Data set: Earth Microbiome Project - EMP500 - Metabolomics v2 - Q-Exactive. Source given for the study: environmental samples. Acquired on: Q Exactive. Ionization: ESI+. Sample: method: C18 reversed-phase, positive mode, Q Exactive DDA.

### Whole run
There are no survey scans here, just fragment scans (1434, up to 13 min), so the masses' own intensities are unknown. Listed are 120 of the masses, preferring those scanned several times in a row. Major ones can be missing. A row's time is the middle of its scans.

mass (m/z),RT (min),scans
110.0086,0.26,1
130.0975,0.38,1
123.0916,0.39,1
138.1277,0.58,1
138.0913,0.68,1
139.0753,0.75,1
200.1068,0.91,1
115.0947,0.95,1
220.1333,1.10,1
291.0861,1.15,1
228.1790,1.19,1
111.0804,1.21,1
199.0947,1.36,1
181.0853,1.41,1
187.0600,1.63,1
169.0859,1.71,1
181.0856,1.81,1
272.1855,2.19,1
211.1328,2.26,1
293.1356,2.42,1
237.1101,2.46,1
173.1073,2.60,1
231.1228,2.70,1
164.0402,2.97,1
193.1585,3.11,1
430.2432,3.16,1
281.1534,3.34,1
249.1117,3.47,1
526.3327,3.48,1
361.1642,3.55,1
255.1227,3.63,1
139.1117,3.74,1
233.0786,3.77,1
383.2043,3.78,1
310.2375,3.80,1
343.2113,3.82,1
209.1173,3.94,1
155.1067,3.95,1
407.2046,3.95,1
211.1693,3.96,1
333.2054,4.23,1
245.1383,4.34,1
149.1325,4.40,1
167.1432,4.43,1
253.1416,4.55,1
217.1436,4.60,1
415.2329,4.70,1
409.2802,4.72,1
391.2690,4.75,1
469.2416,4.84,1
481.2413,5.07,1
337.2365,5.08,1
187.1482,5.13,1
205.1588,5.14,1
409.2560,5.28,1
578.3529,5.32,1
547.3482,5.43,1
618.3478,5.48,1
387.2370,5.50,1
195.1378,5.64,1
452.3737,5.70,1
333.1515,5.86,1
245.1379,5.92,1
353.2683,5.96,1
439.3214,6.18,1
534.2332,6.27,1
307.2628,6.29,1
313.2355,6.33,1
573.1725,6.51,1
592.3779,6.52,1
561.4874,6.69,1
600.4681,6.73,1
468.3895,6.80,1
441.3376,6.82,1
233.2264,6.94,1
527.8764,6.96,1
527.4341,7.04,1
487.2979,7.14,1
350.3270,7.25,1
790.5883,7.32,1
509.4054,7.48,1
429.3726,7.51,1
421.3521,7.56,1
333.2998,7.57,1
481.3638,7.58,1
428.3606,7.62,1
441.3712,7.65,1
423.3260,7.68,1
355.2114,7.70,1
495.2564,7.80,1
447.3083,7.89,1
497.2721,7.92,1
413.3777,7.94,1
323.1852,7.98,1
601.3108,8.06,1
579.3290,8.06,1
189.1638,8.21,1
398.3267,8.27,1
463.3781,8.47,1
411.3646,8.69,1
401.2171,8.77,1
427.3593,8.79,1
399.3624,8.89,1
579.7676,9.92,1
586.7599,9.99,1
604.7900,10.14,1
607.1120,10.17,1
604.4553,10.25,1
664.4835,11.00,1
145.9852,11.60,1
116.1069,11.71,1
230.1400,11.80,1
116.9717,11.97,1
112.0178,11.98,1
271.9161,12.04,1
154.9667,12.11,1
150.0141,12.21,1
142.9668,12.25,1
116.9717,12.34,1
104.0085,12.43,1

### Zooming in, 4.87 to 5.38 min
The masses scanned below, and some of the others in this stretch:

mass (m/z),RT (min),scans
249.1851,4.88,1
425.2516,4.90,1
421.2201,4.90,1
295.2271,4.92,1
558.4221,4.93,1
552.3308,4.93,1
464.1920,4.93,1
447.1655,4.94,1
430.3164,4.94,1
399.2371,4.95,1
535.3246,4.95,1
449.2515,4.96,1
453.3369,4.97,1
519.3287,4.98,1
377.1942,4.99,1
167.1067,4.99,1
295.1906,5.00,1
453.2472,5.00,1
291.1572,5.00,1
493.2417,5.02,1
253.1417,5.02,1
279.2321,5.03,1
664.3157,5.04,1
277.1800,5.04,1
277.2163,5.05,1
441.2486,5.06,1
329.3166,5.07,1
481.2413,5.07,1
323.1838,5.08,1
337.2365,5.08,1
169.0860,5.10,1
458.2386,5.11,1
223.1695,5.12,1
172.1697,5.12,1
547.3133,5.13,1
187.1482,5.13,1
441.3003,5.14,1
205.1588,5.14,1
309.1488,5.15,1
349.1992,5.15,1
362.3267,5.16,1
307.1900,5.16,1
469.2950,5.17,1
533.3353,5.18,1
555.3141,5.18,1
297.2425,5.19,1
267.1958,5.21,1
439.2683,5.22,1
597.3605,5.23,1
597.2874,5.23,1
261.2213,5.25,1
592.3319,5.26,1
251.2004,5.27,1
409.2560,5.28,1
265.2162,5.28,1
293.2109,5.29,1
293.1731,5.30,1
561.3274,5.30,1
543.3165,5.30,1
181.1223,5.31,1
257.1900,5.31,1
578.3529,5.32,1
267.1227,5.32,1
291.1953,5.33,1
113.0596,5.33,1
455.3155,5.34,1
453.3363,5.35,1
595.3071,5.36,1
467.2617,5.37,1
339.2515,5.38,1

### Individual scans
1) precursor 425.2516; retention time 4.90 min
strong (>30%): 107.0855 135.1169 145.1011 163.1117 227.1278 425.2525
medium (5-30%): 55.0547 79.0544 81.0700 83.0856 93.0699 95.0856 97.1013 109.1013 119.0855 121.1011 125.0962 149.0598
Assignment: Ion C23H37O7+, likely [M+H]+ of C23H36O7; structure open. Estimated probability 0.75.
Peak formulas, by exact mass: 425.2525 = C23H37O7+ precursor; 227.1278 = C12H19O4+ loss of C11H18O3; 163.1117 = C11H15O+; 149.0598 = C9H9O2+; 145.1011 = C11H13+; 135.1169 = C10H15+; 125.0962 = C8H13O+; 119.0855 = C9H11+; 109.1013 = C8H13+; 107.0855 = C8H11+; 97.1013 = C7H13+; 95.0856 = C7H11+; 93.0699 = C7H9+; 83.0856 = C6H11+; 81.0700 = C6H9+; 79.0544 = C6H7+; 55.0547 = C4H7+

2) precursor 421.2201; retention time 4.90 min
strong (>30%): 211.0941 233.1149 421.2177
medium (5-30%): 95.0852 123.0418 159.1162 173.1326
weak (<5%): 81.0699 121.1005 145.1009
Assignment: Ion C21H34NaO7+, likely [M+Na]+ of C21H34O7; structure open. Estimated probability 0.94.
Peak formulas, by exact mass: 421.2177 = C21H34NaO7+ precursor; 233.1149 = C12H18NaO3+ loss of C9H16O4; 211.0941 = C9H16NaO4+; 173.1326 = C13H17+; 159.1162 = C12H15+; 145.1009 = C11H13+; 123.0418 = C5H8NaO2+; 95.0852 = C7H11+; 81.0699 = C6H9+

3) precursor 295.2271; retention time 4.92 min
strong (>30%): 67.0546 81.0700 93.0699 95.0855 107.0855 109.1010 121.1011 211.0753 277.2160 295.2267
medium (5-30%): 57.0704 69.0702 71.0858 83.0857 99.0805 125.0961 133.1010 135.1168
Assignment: Ion C18H31O3+, likely [M+H]+ of C18H30O3; structure open. Estimated probability 0.92.
Peak formulas, by exact mass: 295.2267 = C18H31O3+ precursor; 277.2160 = C18H29O2+ loss of H2O; 135.1168 = C10H15+ loss of C8H16O3; 133.1010 = C10H13+ loss of C8H18O3; 125.0961 = C8H13O+ loss of C10H18O2; 109.1010 = C8H13+ loss of C10H18O3; 107.0855 = C8H11+ loss of C10H20O3; 99.0805 = C6H11O+ loss of C12H20O2; 95.0855 = C7H11+; 93.0699 = C7H9+; 83.0857 = C6H11+; 81.0700 = C6H9+; 71.0858 = C5H11+; 69.0702 = C5H9+; 67.0546 = C5H7+; 57.0704 = C4H9+

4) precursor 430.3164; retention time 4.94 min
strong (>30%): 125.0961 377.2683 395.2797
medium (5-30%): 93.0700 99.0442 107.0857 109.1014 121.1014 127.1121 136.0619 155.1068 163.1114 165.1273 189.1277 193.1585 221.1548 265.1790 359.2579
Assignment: Ion C23H44NO6+, likely [M+NH4]+ of C23H40O6; structure open. Estimated probability 0.90.
Peak formulas, by exact mass: 395.2797 = C23H39O5+ loss of H2O + NH3; 377.2683 = C23H37O4+ loss of 2 H2O + NH3; 359.2579 = C23H35O3+; 193.1585 = C13H21O+; 189.1277 = C13H17O+; 165.1273 = C11H17O+; 163.1114 = C11H15O+; 155.1068 = C9H15O2+; 127.1121 = C8H15O+; 125.0961 = C8H13O+; 109.1014 = C8H13+; 107.0857 = C8H11+; 99.0442 = C5H7O2+; 93.0700 = C7H9+

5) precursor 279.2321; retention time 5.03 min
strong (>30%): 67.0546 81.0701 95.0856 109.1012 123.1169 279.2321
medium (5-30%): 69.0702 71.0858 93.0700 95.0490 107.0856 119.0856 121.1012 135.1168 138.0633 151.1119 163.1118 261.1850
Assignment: Ion formula C18H31O2+; adduct and structure open. Estimated probability 1.00. Class: Fatty Acyls.
Peak formulas, by exact mass: 279.2321 = C18H31O2+ precursor; 163.1118 = C11H15O+ loss of C7H16O; 151.1119 = C10H15O+ loss of C8H16O; 135.1168 = C10H15+ loss of C8H16O2; 123.1169 = C9H15+ loss of C9H16O2; 119.0856 = C9H11+ loss of C9H20O2; 109.1012 = C8H13+ loss of C10H18O2; 107.0856 = C8H11+ loss of C10H20O2; 95.0856 = C7H11+ loss of C11H20O2; 95.0490 = C6H7O+ loss of C12H24O; 93.0700 = C7H9+ loss of C11H22O2; 81.0701 = C6H9+ loss of C12H22O2; 71.0858 = C5H11+; 69.0702 = C5H9+; 67.0546 = C5H7+

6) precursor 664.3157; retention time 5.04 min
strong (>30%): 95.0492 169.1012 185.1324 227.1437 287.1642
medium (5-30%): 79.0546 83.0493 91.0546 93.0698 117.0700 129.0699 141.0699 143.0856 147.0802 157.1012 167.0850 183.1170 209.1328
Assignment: Ion C30H50NO15+, likely [M+NH4]+ of C30H46O15; structure open. Estimated probability 0.92.
Peak formulas, by exact mass: 287.1642 = C18H23O3+; 227.1437 = C16H19O+; 209.1328 = C16H17+; 185.1324 = C14H17+; 183.1170 = C14H15+; 169.1012 = C13H13+; 167.0850 = C13H11+; 157.1012 = C12H13+; 147.0802 = C10H11O+; 143.0856 = C11H11+; 141.0699 = C11H9+; 129.0699 = C10H9+; 117.0700 = C9H9+; 95.0492 = C6H7O+; 93.0698 = C7H9+; 91.0546 = C7H7+; 83.0493 = C5H7O+; 79.0546 = C6H7+

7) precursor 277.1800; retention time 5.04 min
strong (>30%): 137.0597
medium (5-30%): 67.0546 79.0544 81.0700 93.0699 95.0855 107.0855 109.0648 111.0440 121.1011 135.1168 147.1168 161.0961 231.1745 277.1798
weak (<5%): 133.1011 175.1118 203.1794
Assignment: Ion formula C17H25O3+; adduct and structure open. Estimated probability 1.00.
Peak formulas, by exact mass: 277.1798 = C17H25O3+ precursor; 231.1745 = C16H23O+ loss of CH2O2; 203.1794 = C15H23+ loss of C2H2O3; 175.1118 = C12H15O+ loss of C5H10O2; 161.0961 = C11H13O+ loss of C6H12O2; 147.1168 = C11H15+ loss of C6H10O3; 137.0597 = C8H9O2+ loss of C9H16O; 135.1168 = C10H15+ loss of C7H10O3; 133.1011 = C10H13+ loss of C7H12O3; 111.0440 = C6H7O2+ loss of C11H18O; 109.0648 = C7H9O+ loss of C10H16O2; 107.0855 = C8H11+ loss of C9H14O3; 95.0855 = C7H11+ loss of C10H14O3; 93.0699 = C7H9+ loss of C10H16O3; 81.0700 = C6H9+ loss of C11H16O3; 79.0544 = C6H7+ loss of C11H18O3; 67.0546 = C5H7+

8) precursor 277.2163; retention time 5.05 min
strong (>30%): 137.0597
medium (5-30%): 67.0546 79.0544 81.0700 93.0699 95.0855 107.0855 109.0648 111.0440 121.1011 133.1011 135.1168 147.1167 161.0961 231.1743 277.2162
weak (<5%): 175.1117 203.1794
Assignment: Ion formula C18H29O2+; adduct and structure open. Estimated probability 1.00. Class: Fatty Acyls.
Peak formulas, by exact mass: 277.2162 = C18H29O2+ precursor; 231.1743 = C16H23O+ loss of C2H6O; 203.1794 = C15H23+ loss of C3H6O2; 175.1117 = C12H15O+ loss of C6H14O; 161.0961 = C11H13O+ loss of C7H16O; 147.1167 = C11H15+ loss of C7H14O2; 137.0597 = C8H9O2+ loss of C10H20; 135.1168 = C10H15+ loss of C8H14O2; 133.1011 = C10H13+ loss of C8H16O2; 111.0440 = C6H7O2+ loss of C12H22; 109.0648 = C7H9O+ loss of C11H20O; 107.0855 = C8H11+ loss of C10H18O2; 95.0855 = C7H11+ loss of C11H18O2; 93.0699 = C7H9+ loss of C11H20O2; 81.0700 = C6H9+ loss of C12H20O2; 79.0544 = C6H7+ loss of C12H22O2; 67.0546 = C5H7+

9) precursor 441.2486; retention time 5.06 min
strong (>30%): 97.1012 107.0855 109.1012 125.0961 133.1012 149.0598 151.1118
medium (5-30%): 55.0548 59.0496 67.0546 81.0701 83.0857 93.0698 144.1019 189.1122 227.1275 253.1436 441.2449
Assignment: Ion formula probably C23H37O8+. Possibly formed in the source. Estimated probability 0.60.
Peak formulas, by exact mass: 441.2449 = C23H37O8+ precursor; 253.1436 = C14H21O4+ loss of C9H16O4; 227.1275 = C12H19O4+; 189.1122 = C9H17O4+; 151.1118 = C10H15O+; 149.0598 = C9H9O2+; 133.1012 = C10H13+; 125.0961 = C8H13O+; 109.1012 = C8H13+; 107.0855 = C8H11+; 97.1012 = C7H13+; 93.0698 = C7H9+; 83.0857 = C6H11+; 81.0701 = C6H9+; 67.0546 = C5H7+; 59.0496 = C3H7O+; 55.0548 = C4H7+

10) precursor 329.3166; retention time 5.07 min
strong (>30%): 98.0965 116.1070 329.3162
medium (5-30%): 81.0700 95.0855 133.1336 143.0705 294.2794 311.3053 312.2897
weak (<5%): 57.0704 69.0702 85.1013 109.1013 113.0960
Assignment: Ion C19H41N2O2+, likely [M+H]+ of C19H40N2O2; structure open. Estimated probability 0.70.
Peak formulas, by exact mass: 329.3162 = C19H41N2O2+ precursor; 312.2897 = C19H38NO2+ loss of NH3; 311.3053 = C19H39N2O+ loss of H2O; 294.2794 = C19H36NO+ loss of H2O + NH3; 133.1336 = C6H17N2O+ loss of C13H24O; 116.1070 = C6H14NO+; 113.0960 = C7H13O+; 109.1013 = C8H13+; 98.0965 = C6H12N+; 95.0855 = C7H11+; 85.1013 = C6H13+; 81.0700 = C6H9+; 69.0702 = C5H9+; 57.0704 = C4H9+

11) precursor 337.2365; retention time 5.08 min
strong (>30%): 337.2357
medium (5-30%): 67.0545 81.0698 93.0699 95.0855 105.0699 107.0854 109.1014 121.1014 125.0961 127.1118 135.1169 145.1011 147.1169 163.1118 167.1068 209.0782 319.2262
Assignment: Ion formula C20H33O4+; adduct and structure open. Estimated probability 1.00.
Peak formulas, by exact mass: 337.2357 = C20H33O4+ precursor; 319.2262 = C20H31O3+ loss of H2O; 167.1068 = C10H15O2+ loss of C10H18O2; 163.1118 = C11H15O+ loss of C9H18O3; 147.1169 = C11H15+ loss of C9H18O4; 145.1011 = C11H13+ loss of C9H20O4; 135.1169 = C10H15+; 127.1118 = C8H15O+; 125.0961 = C8H13O+; 109.1014 = C8H13+; 107.0854 = C8H11+; 105.0699 = C8H9+; 95.0855 = C7H11+; 93.0699 = C7H9+; 81.0698 = C6H9+; 67.0545 = C5H7+

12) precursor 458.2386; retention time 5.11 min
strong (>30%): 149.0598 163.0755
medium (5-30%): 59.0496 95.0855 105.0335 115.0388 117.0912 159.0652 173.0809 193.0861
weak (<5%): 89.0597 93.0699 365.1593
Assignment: Ion C22H36NO9+, likely [M+NH4]+ of C22H32O9; structure open. Estimated probability 0.95. Class: Benzene and substituted derivatives.
Peak formulas, by exact mass: 365.1593 = C19H25O7+; 193.0861 = C11H13O3+; 173.0809 = C8H13O4+; 163.0755 = C10H11O2+; 159.0652 = C7H11O4+; 149.0598 = C9H9O2+; 117.0912 = C6H13O2+; 115.0388 = C5H7O3+; 105.0335 = C7H5O+; 95.0855 = C7H11+; 93.0699 = C7H9+; 89.0597 = C4H9O2+; 59.0496 = C3H7O+

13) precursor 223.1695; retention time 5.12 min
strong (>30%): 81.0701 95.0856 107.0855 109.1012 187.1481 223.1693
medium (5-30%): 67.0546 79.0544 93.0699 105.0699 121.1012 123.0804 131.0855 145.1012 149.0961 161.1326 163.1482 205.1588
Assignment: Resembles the [M+H-H2O]+ spectrum of 5-hydroxyculmorin (CC1(C)C(O)CCC2(C)C3C(O)CC2(C)C(O)C31, m/z 237.1849); the precursor differs by -CH2. That gives C14H23O2+. Treat the relationship as a lead only.
Peak formulas, by exact mass: 223.1693 = C14H23O2+ precursor; 205.1588 = C14H21O+ loss of H2O; 187.1481 = C14H19+ loss of 2 H2O; 163.1482 = C12H19+ loss of C2H4O2; 161.1326 = C12H17+ loss of C2H6O2; 149.0961 = C10H13O+ loss of C4H10O; 145.1012 = C11H13+; 123.0804 = C8H11O+ loss of C6H12O; 109.1012 = C8H13+ loss of C6H10O2; 107.0855 = C8H11+ loss of C6H12O2; 105.0699 = C8H9+ loss of C6H14O2; 95.0856 = C7H11+ loss of C7H12O2; 93.0699 = C7H9+ loss of C7H14O2; 81.0701 = C6H9+ loss of C8H14O2; 79.0544 = C6H7+ loss of C8H16O2; 67.0546 = C5H7+ loss of C9H16O2

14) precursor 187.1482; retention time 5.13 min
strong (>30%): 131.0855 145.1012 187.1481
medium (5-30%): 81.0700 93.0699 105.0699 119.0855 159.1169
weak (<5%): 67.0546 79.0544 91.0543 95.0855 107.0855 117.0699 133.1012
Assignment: Ion formula C14H19+; adduct and structure open. Estimated probability 1.00.
Peak formulas, by exact mass: 187.1481 = C14H19+ precursor; 159.1169 = C12H15+ loss of C2H4; 145.1012 = C11H13+ loss of C3H6; 133.1012 = C10H13+ loss of C4H6; 131.0855 = C10H11+ loss of C4H8; 119.0855 = C9H11+ loss of C5H8; 117.0699 = C9H9+ loss of C5H10; 107.0855 = C8H11+ loss of C6H8; 105.0699 = C8H9+ loss of C6H10; 95.0855 = C7H11+ loss of C7H8; 93.0699 = C7H9+ loss of C7H10; 91.0543 = C7H7+ loss of C7H12; 81.0700 = C6H9+ loss of C8H10; 79.0544 = C6H7+ loss of C8H12; 67.0546 = C5H7+ loss of C9H12

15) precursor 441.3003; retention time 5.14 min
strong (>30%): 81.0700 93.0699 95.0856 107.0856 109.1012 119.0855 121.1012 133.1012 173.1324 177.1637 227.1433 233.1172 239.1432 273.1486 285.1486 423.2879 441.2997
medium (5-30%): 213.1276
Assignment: Ion formula C28H41O4+; adduct and structure open. Estimated probability 0.97.
Peak formulas, by exact mass: 441.2997 = C28H41O4+ precursor; 423.2879 = C28H39O3+ loss of H2O; 285.1486 = C18H21O3+ loss of C10H20O; 273.1486 = C17H21O3+ loss of C11H20O; 239.1432 = C17H19O+; 233.1172 = C14H17O3+; 227.1433 = C16H19O+; 213.1276 = C15H17O+; 177.1637 = C13H21+; 173.1324 = C13H17+; 133.1012 = C10H13+; 119.0855 = C9H11+; 109.1012 = C8H13+; 107.0856 = C8H11+; 95.0856 = C7H11+; 93.0699 = C7H9+; 81.0700 = C6H9+

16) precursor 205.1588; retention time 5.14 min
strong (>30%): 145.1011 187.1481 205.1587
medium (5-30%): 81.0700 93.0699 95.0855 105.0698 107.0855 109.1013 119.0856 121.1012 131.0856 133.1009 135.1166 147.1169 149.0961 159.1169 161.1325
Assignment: Ion formula C14H21O+; adduct and structure open. Estimated probability 1.00.
Peak formulas, by exact mass: 205.1587 = C14H21O+ precursor; 187.1481 = C14H19+ loss of H2O; 161.1325 = C12H17+ loss of C2H4O; 159.1169 = C12H15+ loss of C2H6O; 149.0961 = C10H13O+ loss of C4H8; 147.1169 = C11H15+ loss of C3H6O; 145.1011 = C11H13+ loss of C3H8O; 135.1166 = C10H15+ loss of C4H6O; 133.1009 = C10H13+ loss of C4H8O; 131.0856 = C10H11+ loss of C4H10O; 119.0856 = C9H11+ loss of C5H10O; 109.1013 = C8H13+ loss of C6H8O; 107.0855 = C8H11+ loss of C6H10O; 105.0698 = C8H9+ loss of C6H12O; 95.0855 = C7H11+ loss of C7H10O; 93.0699 = C7H9+ loss of C7H12O; 81.0700 = C6H9+ loss of C8H12O

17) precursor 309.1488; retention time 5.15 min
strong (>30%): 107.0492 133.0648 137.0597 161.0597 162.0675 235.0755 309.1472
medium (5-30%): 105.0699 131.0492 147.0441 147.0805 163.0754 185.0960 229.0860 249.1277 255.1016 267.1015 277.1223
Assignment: Ion formula C20H21O3+; adduct and structure open. Estimated probability 0.98.
Peak formulas, by exact mass: 309.1472 = C20H21O3+ precursor; 277.1223 = C19H17O2+ loss of CH4O; 267.1015 = C17H15O3+ loss of C3H6; 255.1016 = C16H15O3+ loss of C4H6; 249.1277 = C18H17O+ loss of C2H4O2; 235.0755 = C16H11O2+ loss of C4H10O; 229.0860 = C14H13O3+ loss of C6H8; 185.0960 = C13H13O+ loss of C7H8O2; 163.0754 = C10H11O2+ loss of C10H10O; 162.0675 = C10H10O2+•; 161.0597 = C10H9O2+ loss of C10H12O; 147.0805 = C10H11O+ loss of C10H10O2; 147.0441 = C9H7O2+ loss of C11H14O; 137.0597 = C8H9O2+ loss of C12H12O; 133.0648 = C9H9O+ loss of C11H12O2; 131.0492 = C9H7O+ loss of C11H14O2; 107.0492 = C7H7O+; 105.0699 = C8H9+

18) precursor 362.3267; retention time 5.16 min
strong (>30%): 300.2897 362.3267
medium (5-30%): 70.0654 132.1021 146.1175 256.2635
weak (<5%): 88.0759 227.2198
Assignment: Ion formula C20H44NO4+; adduct and structure open. Estimated probability 0.93. Class: Organonitrogen compounds.
Peak formulas, by exact mass: 362.3267 = C20H44NO4+ precursor; 300.2897 = C18H38NO2+ loss of C2H6O2; 256.2635 = C16H34NO+ loss of C4H10O3; 146.1175 = C7H16NO2+; 132.1021 = C6H14NO2+; 88.0759 = C4H10NO+; 70.0654 = C4H8N+

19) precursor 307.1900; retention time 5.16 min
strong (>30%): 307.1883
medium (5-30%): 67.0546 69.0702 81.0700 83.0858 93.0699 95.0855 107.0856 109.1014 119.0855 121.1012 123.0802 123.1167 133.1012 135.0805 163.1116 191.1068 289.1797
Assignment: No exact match. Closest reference: FA 18:3;O2 ([M+H-H2O]+ 293.2111), shifted by +13.9793 (+O -H2). That gives C18H27O4+. The scaffold is a hypothesis.
Peak formulas, by exact mass: 307.1883 = C18H27O4+ precursor; 289.1797 = C18H25O3+ loss of H2O; 191.1068 = C12H15O2+ loss of C6H12O2; 163.1116 = C11H15O+ loss of C7H12O3; 135.0805 = C9H11O+ loss of C9H16O3; 133.1012 = C10H13+ loss of C8H14O4; 123.1167 = C9H15+ loss of C9H12O4; 123.0802 = C8H11O+ loss of C10H16O3; 119.0855 = C9H11+ loss of C9H16O4; 109.1014 = C8H13+ loss of C10H14O4; 107.0856 = C8H11+; 95.0855 = C7H11+; 93.0699 = C7H9+; 83.0858 = C6H11+; 81.0700 = C6H9+; 69.0702 = C5H9+; 67.0546 = C5H7+

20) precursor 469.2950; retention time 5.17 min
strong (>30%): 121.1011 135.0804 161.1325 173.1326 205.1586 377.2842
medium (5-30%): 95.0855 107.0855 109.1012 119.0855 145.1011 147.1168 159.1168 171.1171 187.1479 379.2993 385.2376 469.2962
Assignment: Ion formula C29H41O5+; adduct and structure open. Estimated probability 0.92.
Peak formulas, by exact mass: 469.2962 = C29H41O5+ precursor; 385.2376 = C24H33O4+ loss of C5H8O; 379.2993 = C27H39O+ loss of C2H2O4; 377.2842 = C27H37O+ loss of C2H4O4; 205.1586 = C14H21O+; 187.1479 = C14H19+; 173.1326 = C13H17+; 171.1171 = C13H15+; 161.1325 = C12H17+; 159.1168 = C12H15+; 147.1168 = C11H15+; 145.1011 = C11H13+; 135.0804 = C9H11O+; 119.0855 = C9H11+; 109.1012 = C8H13+; 107.0855 = C8H11+; 95.0855 = C7H11+

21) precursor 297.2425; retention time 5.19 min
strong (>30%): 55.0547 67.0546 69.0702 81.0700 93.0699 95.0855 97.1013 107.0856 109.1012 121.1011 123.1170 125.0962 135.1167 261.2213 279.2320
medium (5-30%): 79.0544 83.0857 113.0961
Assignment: Ion formula C18H33O3+; adduct and structure open. Estimated probability 1.00.
Peak formulas, by exact mass: 279.2320 = C18H31O2+ loss of H2O; 261.2213 = C18H29O+ loss of 2 H2O; 135.1167 = C10H15+ loss of C8H18O3; 125.0962 = C8H13O+ loss of C10H20O2; 123.1170 = C9H15+ loss of C9H18O3; 113.0961 = C7H13O+ loss of C11H20O2; 109.1012 = C8H13+ loss of C10H20O3; 107.0856 = C8H11+ loss of C10H22O3; 97.1013 = C7H13+; 95.0855 = C7H11+; 93.0699 = C7H9+; 83.0857 = C6H11+; 81.0700 = C6H9+; 79.0544 = C6H7+; 69.0702 = C5H9+; 67.0546 = C5H7+; 55.0547 = C4H7+

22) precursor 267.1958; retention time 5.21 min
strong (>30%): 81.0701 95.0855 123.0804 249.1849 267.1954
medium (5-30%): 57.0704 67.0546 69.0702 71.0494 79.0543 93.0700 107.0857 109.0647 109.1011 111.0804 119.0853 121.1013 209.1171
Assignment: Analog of FA 18:3;O; mass difference -28.0313, -C2H4. So [M+H]+ of C16H26O3. Reads as C2H4 fewer (chain two carbons shorter). The scaffold is a hypothesis.
Peak formulas, by exact mass: 267.1954 = C16H27O3+ precursor; 249.1849 = C16H25O2+ loss of H2O; 123.0804 = C8H11O+ loss of C8H16O2; 119.0853 = C9H11+ loss of C7H16O3; 109.1011 = C8H13+ loss of C8H14O3; 109.0647 = C7H9O+ loss of C9H18O2; 107.0857 = C8H11+ loss of C8H16O3; 95.0855 = C7H11+ loss of C9H16O3; 93.0700 = C7H9+ loss of C9H18O3; 81.0701 = C6H9+ loss of C10H18O3; 79.0543 = C6H7+ loss of C10H20O3; 71.0494 = C4H7O+ loss of C12H20O2; 69.0702 = C5H9+ loss of C11H18O3; 67.0546 = C5H7+; 57.0704 = C4H9+

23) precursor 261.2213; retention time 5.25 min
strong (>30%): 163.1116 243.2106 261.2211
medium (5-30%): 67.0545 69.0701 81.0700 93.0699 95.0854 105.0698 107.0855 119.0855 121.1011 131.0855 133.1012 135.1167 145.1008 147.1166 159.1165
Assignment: Ion formula C18H29O+; adduct and structure open. Estimated probability 1.00.
Peak formulas, by exact mass: 261.2211 = C18H29O+ precursor; 243.2106 = C18H27+ loss of H2O; 163.1116 = C11H15O+ loss of C7H14; 159.1165 = C12H15+ loss of C6H14O; 147.1166 = C11H15+ loss of C7H14O; 145.1008 = C11H13+ loss of C7H16O; 135.1167 = C10H15+ loss of C8H14O; 133.1012 = C10H13+ loss of C8H16O; 131.0855 = C10H11+ loss of C8H18O; 119.0855 = C9H11+ loss of C9H18O; 107.0855 = C8H11+ loss of C10H18O; 105.0698 = C8H9+ loss of C10H20O; 95.0854 = C7H11+ loss of C11H18O; 93.0699 = C7H9+ loss of C11H20O; 81.0700 = C6H9+ loss of C12H20O; 69.0701 = C5H9+ loss of C13H20O; 67.0545 = C5H7+ loss of C13H22O

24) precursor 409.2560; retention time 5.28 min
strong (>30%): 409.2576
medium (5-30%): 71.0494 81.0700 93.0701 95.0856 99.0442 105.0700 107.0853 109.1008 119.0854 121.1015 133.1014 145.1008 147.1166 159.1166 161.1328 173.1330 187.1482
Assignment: Ion formula C21H38NaO6+; adduct and structure open. This ion alone may not settle the call. Estimated probability 0.94.
Peak formulas, by exact mass: 409.2576 = C21H38NaO6+ precursor; 187.1482 = C14H19+; 173.1330 = C13H17+; 161.1328 = C12H17+; 159.1166 = C12H15+; 147.1166 = C11H15+; 145.1008 = C11H13+; 133.1014 = C10H13+; 119.0854 = C9H11+; 109.1008 = C8H13+; 107.0853 = C8H11+; 105.0700 = C8H9+; 99.0442 = C5H7O2+; 95.0856 = C7H11+; 93.0701 = C7H9+; 81.0700 = C6H9+; 71.0494 = C4H7O+

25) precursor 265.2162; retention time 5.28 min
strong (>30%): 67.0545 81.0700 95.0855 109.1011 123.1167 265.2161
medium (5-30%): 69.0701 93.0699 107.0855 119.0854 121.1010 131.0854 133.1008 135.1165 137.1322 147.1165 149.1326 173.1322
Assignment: Ion formula C17H29O2+; adduct and structure open. Estimated probability 1.00. Class: Fatty Acyls.
Peak formulas, by exact mass: 265.2161 = C17H29O2+ precursor; 149.1326 = C11H17+ loss of C6H12O2; 147.1165 = C11H15+ loss of C6H14O2; 137.1322 = C10H17+ loss of C7H12O2; 135.1165 = C10H15+ loss of C7H14O2; 133.1008 = C10H13+ loss of C7H16O2; 131.0854 = C10H11+; 123.1167 = C9H15+ loss of C8H14O2; 119.0854 = C9H11+ loss of C8H18O2; 109.1011 = C8H13+ loss of C9H16O2; 107.0855 = C8H11+ loss of C9H18O2; 95.0855 = C7H11+ loss of C10H18O2; 93.0699 = C7H9+ loss of C10H20O2; 81.0700 = C6H9+ loss of C11H20O2; 69.0701 = C5H9+ loss of C12H20O2; 67.0545 = C5H7+ loss of C12H22O2

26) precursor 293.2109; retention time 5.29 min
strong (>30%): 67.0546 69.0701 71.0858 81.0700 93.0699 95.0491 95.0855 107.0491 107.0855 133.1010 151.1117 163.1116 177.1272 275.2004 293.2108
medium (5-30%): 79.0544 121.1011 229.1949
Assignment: Ion formula C18H29O3+; adduct and structure open. Estimated probability 1.00.
Peak formulas, by exact mass: 293.2108 = C18H29O3+ precursor; 275.2004 = C18H27O2+ loss of H2O; 229.1949 = C17H25+ loss of CH2O2 + H2O; 177.1272 = C12H17O+ loss of C6H12O2; 163.1116 = C11H15O+ loss of C7H14O2; 151.1117 = C10H15O+ loss of C8H14O2; 133.1010 = C10H13+ loss of C8H16O3; 107.0855 = C8H11+ loss of C10H18O3; 107.0491 = C7H7O+ loss of C11H22O2; 95.0855 = C7H11+ loss of C11H18O3; 95.0491 = C6H7O+ loss of C12H22O2; 93.0699 = C7H9+; 81.0700 = C6H9+; 79.0544 = C6H7+; 71.0858 = C5H11+; 69.0701 = C5H9+; 67.0546 = C5H7+

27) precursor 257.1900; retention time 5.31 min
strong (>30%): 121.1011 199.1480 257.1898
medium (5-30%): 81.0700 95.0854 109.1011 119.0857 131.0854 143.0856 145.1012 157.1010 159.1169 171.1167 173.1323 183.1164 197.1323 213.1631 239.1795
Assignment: Ion formula C18H25O+; adduct and structure open. Estimated probability 1.00. Class: Prenol lipids.
Peak formulas, by exact mass: 257.1898 = C18H25O+ precursor; 239.1795 = C18H23+ loss of H2O; 213.1631 = C16H21+ loss of C2H4O; 199.1480 = C15H19+ loss of C3H6O; 197.1323 = C15H17+ loss of C3H8O; 183.1164 = C14H15+ loss of C4H10O; 173.1323 = C13H17+ loss of C5H8O; 171.1167 = C13H15+ loss of C5H10O; 159.1169 = C12H15+ loss of C6H10O; 157.1010 = C12H13+ loss of C6H12O; 145.1012 = C11H13+ loss of C7H12O; 143.0856 = C11H11+ loss of C7H14O; 131.0854 = C10H11+ loss of C8H14O; 119.0857 = C9H11+ loss of C9H14O; 109.1011 = C8H13+ loss of C10H12O; 95.0854 = C7H11+ loss of C11H14O; 81.0700 = C6H9+ loss of C12H16O

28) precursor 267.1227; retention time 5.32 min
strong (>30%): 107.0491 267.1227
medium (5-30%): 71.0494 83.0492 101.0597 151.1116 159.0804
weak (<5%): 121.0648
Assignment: Level 3: related to the [M+H-H2O]+ ion of Phomopsolid B, CC=C(C)C(=O)OC1C=CC(=O)OC1C=CC(O)C(C)O, with -C (-12.0000 Da). Ion formula C14H19O5+. The formula is firmer than the structure.
Peak formulas, by exact mass: 267.1227 = C14H19O5+ precursor; 121.0648 = C8H9O+ loss of C6H10O4; 107.0491 = C7H7O+ loss of C7H12O4; 101.0597 = C5H9O2+ loss of C9H10O3; 83.0492 = C5H7O+ loss of C9H12O4; 71.0494 = C4H7O+ loss of C10H12O4

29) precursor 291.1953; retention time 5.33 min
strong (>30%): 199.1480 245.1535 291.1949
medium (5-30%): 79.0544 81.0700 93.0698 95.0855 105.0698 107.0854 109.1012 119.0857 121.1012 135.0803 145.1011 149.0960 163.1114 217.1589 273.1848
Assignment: Ion formula C18H27O3+; adduct and structure open. Estimated probability 1.00.
Peak formulas, by exact mass: 291.1949 = C18H27O3+ precursor; 273.1848 = C18H25O2+ loss of H2O; 245.1535 = C16H21O2+ loss of C2H6O; 217.1589 = C15H21O+ loss of C3H6O2; 199.1480 = C15H19+ loss of C3H8O3; 163.1114 = C11H15O+ loss of C7H12O2; 149.0960 = C10H13O+ loss of C8H14O2; 145.1011 = C11H13+ loss of C7H14O3; 135.0803 = C9H11O+ loss of C9H16O2; 119.0857 = C9H11+ loss of C9H16O3; 109.1012 = C8H13+ loss of C10H14O3; 107.0854 = C8H11+ loss of C10H16O3; 105.0698 = C8H9+ loss of C10H18O3; 95.0855 = C7H11+ loss of C11H16O3; 93.0698 = C7H9+ loss of C11H18O3; 81.0700 = C6H9+; 79.0544 = C6H7+

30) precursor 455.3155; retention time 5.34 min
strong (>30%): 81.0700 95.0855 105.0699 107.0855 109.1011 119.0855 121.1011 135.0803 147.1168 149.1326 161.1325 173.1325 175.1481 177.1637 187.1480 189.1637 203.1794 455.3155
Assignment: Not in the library, but it fragments like Platanic acid (CC(=O)C1CCC2(C(=O)O)CCC3(C)C(CCC4C5(C)CCC(O)C(C)(C)C5CCC43C)C12) offset by -4.0313 = -H4. That gives C29H42O4 ([M+H]+). Reads as four fewer hydrogens (two more double bonds or rings). Treat the relationship as a lead only.
Peak formulas, by exact mass: 455.3155 = C29H43O4+ precursor; 203.1794 = C15H23+; 189.1637 = C14H21+; 187.1480 = C14H19+; 177.1637 = C13H21+; 175.1481 = C13H19+; 173.1325 = C13H17+; 161.1325 = C12H17+; 149.1326 = C11H17+; 147.1168 = C11H15+; 119.0855 = C9H11+; 109.1011 = C8H13+; 107.0855 = C8H11+; 105.0699 = C8H9+; 95.0855 = C7H11+; 81.0700 = C6H9+

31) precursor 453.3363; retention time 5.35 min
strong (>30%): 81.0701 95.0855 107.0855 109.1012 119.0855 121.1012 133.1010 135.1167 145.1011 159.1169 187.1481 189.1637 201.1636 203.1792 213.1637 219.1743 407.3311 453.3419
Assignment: Ion formula C30H45O3+; adduct and structure open. Estimated probability 1.00. Class: Prenol lipids.
Peak formulas, by exact mass: 407.3311 = C29H43O+ loss of CH2O2; 219.1743 = C15H23O+; 213.1637 = C16H21+; 203.1792 = C15H23+; 201.1636 = C15H21+; 189.1637 = C14H21+; 187.1481 = C14H19+; 159.1169 = C12H15+; 145.1011 = C11H13+; 135.1167 = C10H15+; 133.1010 = C10H13+; 119.0855 = C9H11+; 109.1012 = C8H13+; 107.0855 = C8H11+; 95.0855 = C7H11+; 81.0701 = C6H9+

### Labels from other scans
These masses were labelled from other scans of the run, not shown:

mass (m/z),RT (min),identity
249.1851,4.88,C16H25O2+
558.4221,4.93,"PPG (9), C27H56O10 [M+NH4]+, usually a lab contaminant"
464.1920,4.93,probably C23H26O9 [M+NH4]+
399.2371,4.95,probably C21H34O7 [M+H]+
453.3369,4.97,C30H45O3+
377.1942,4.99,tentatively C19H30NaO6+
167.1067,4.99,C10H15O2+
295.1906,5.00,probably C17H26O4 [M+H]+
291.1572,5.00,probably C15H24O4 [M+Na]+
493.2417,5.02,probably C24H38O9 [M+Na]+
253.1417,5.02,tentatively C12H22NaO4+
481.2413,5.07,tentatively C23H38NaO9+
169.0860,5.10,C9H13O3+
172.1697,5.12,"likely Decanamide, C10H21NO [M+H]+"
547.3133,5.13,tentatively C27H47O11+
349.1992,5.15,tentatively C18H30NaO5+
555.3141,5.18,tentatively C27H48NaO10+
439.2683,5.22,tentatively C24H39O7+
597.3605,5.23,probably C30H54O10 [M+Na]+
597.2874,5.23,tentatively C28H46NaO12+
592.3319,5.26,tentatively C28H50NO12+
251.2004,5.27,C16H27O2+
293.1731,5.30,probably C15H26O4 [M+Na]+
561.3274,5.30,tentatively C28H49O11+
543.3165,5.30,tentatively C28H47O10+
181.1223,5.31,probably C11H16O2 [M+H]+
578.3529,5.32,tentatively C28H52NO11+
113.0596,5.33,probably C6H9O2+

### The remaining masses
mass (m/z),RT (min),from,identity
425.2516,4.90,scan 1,probably C23H36O7 [M+H]+
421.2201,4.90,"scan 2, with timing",probably [M+Na]+ of the molecule that gives 399.2371 (C21H34O7)
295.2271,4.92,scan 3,probably C18H30O3 [M+H]+
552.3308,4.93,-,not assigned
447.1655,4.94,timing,probably [M+H]+ of the molecule that gives 464.1920 (C23H26O9)
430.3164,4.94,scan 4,probably C23H40O6 [M+NH4]+
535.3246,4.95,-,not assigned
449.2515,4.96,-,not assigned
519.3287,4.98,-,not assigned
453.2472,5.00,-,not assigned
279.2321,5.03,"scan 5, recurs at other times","C18H31O2+ (perhaps background, or a peak's tail)"
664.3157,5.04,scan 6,probably C30H46O15 [M+NH4]+
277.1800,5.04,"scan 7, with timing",probably [M+H-H2O]+ of the molecule that gives 295.1906 (C17H26O4)
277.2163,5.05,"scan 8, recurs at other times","C18H29O2+ (perhaps background, or a peak's tail)"
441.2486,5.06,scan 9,tentatively C23H37O8+
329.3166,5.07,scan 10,probably C19H40N2O2 [M+H]+
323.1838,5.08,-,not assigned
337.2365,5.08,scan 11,C20H33O4+
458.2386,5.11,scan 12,probably C22H32O9 [M+NH4]+
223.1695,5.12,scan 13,C14H23O2+
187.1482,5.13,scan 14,C14H19+
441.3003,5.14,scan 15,C28H41O4+
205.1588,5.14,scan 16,C14H21O+
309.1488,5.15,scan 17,C20H21O3+
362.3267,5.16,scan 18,C20H44NO4+
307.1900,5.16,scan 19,C18H27O4+
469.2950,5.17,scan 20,C29H41O5+
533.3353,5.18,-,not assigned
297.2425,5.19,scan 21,C18H33O3+
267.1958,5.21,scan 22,probably C16H26O3 [M+H]+
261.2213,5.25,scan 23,C18H29O+
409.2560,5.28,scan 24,probably C21H38NaO6+
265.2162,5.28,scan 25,C17H29O2+
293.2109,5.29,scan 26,C18H29O3+
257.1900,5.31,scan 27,C18H25O+
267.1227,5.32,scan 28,C14H19O5+
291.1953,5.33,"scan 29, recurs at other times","C18H27O3+ (perhaps background, or a peak's tail)"
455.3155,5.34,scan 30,probably C29H42O4 [M+H]+
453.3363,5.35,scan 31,C30H45O3+
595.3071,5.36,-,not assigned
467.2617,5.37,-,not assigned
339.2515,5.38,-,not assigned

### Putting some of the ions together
- At 4.93 min, 2 masses probably come from one molecule, C23H26O9: 464.1920 [M+NH4]+ and 447.1655 [M+H]+.
- At 4.95 min, 2 masses probably come from one molecule, C21H34O7: 399.2371 [M+H]+ and 421.2201 [M+Na]+.
- At 5.00 min, 2 masses probably come from one molecule, C17H26O4: 295.1906 [M+H]+ and 277.1800 [M+H-H2O]+.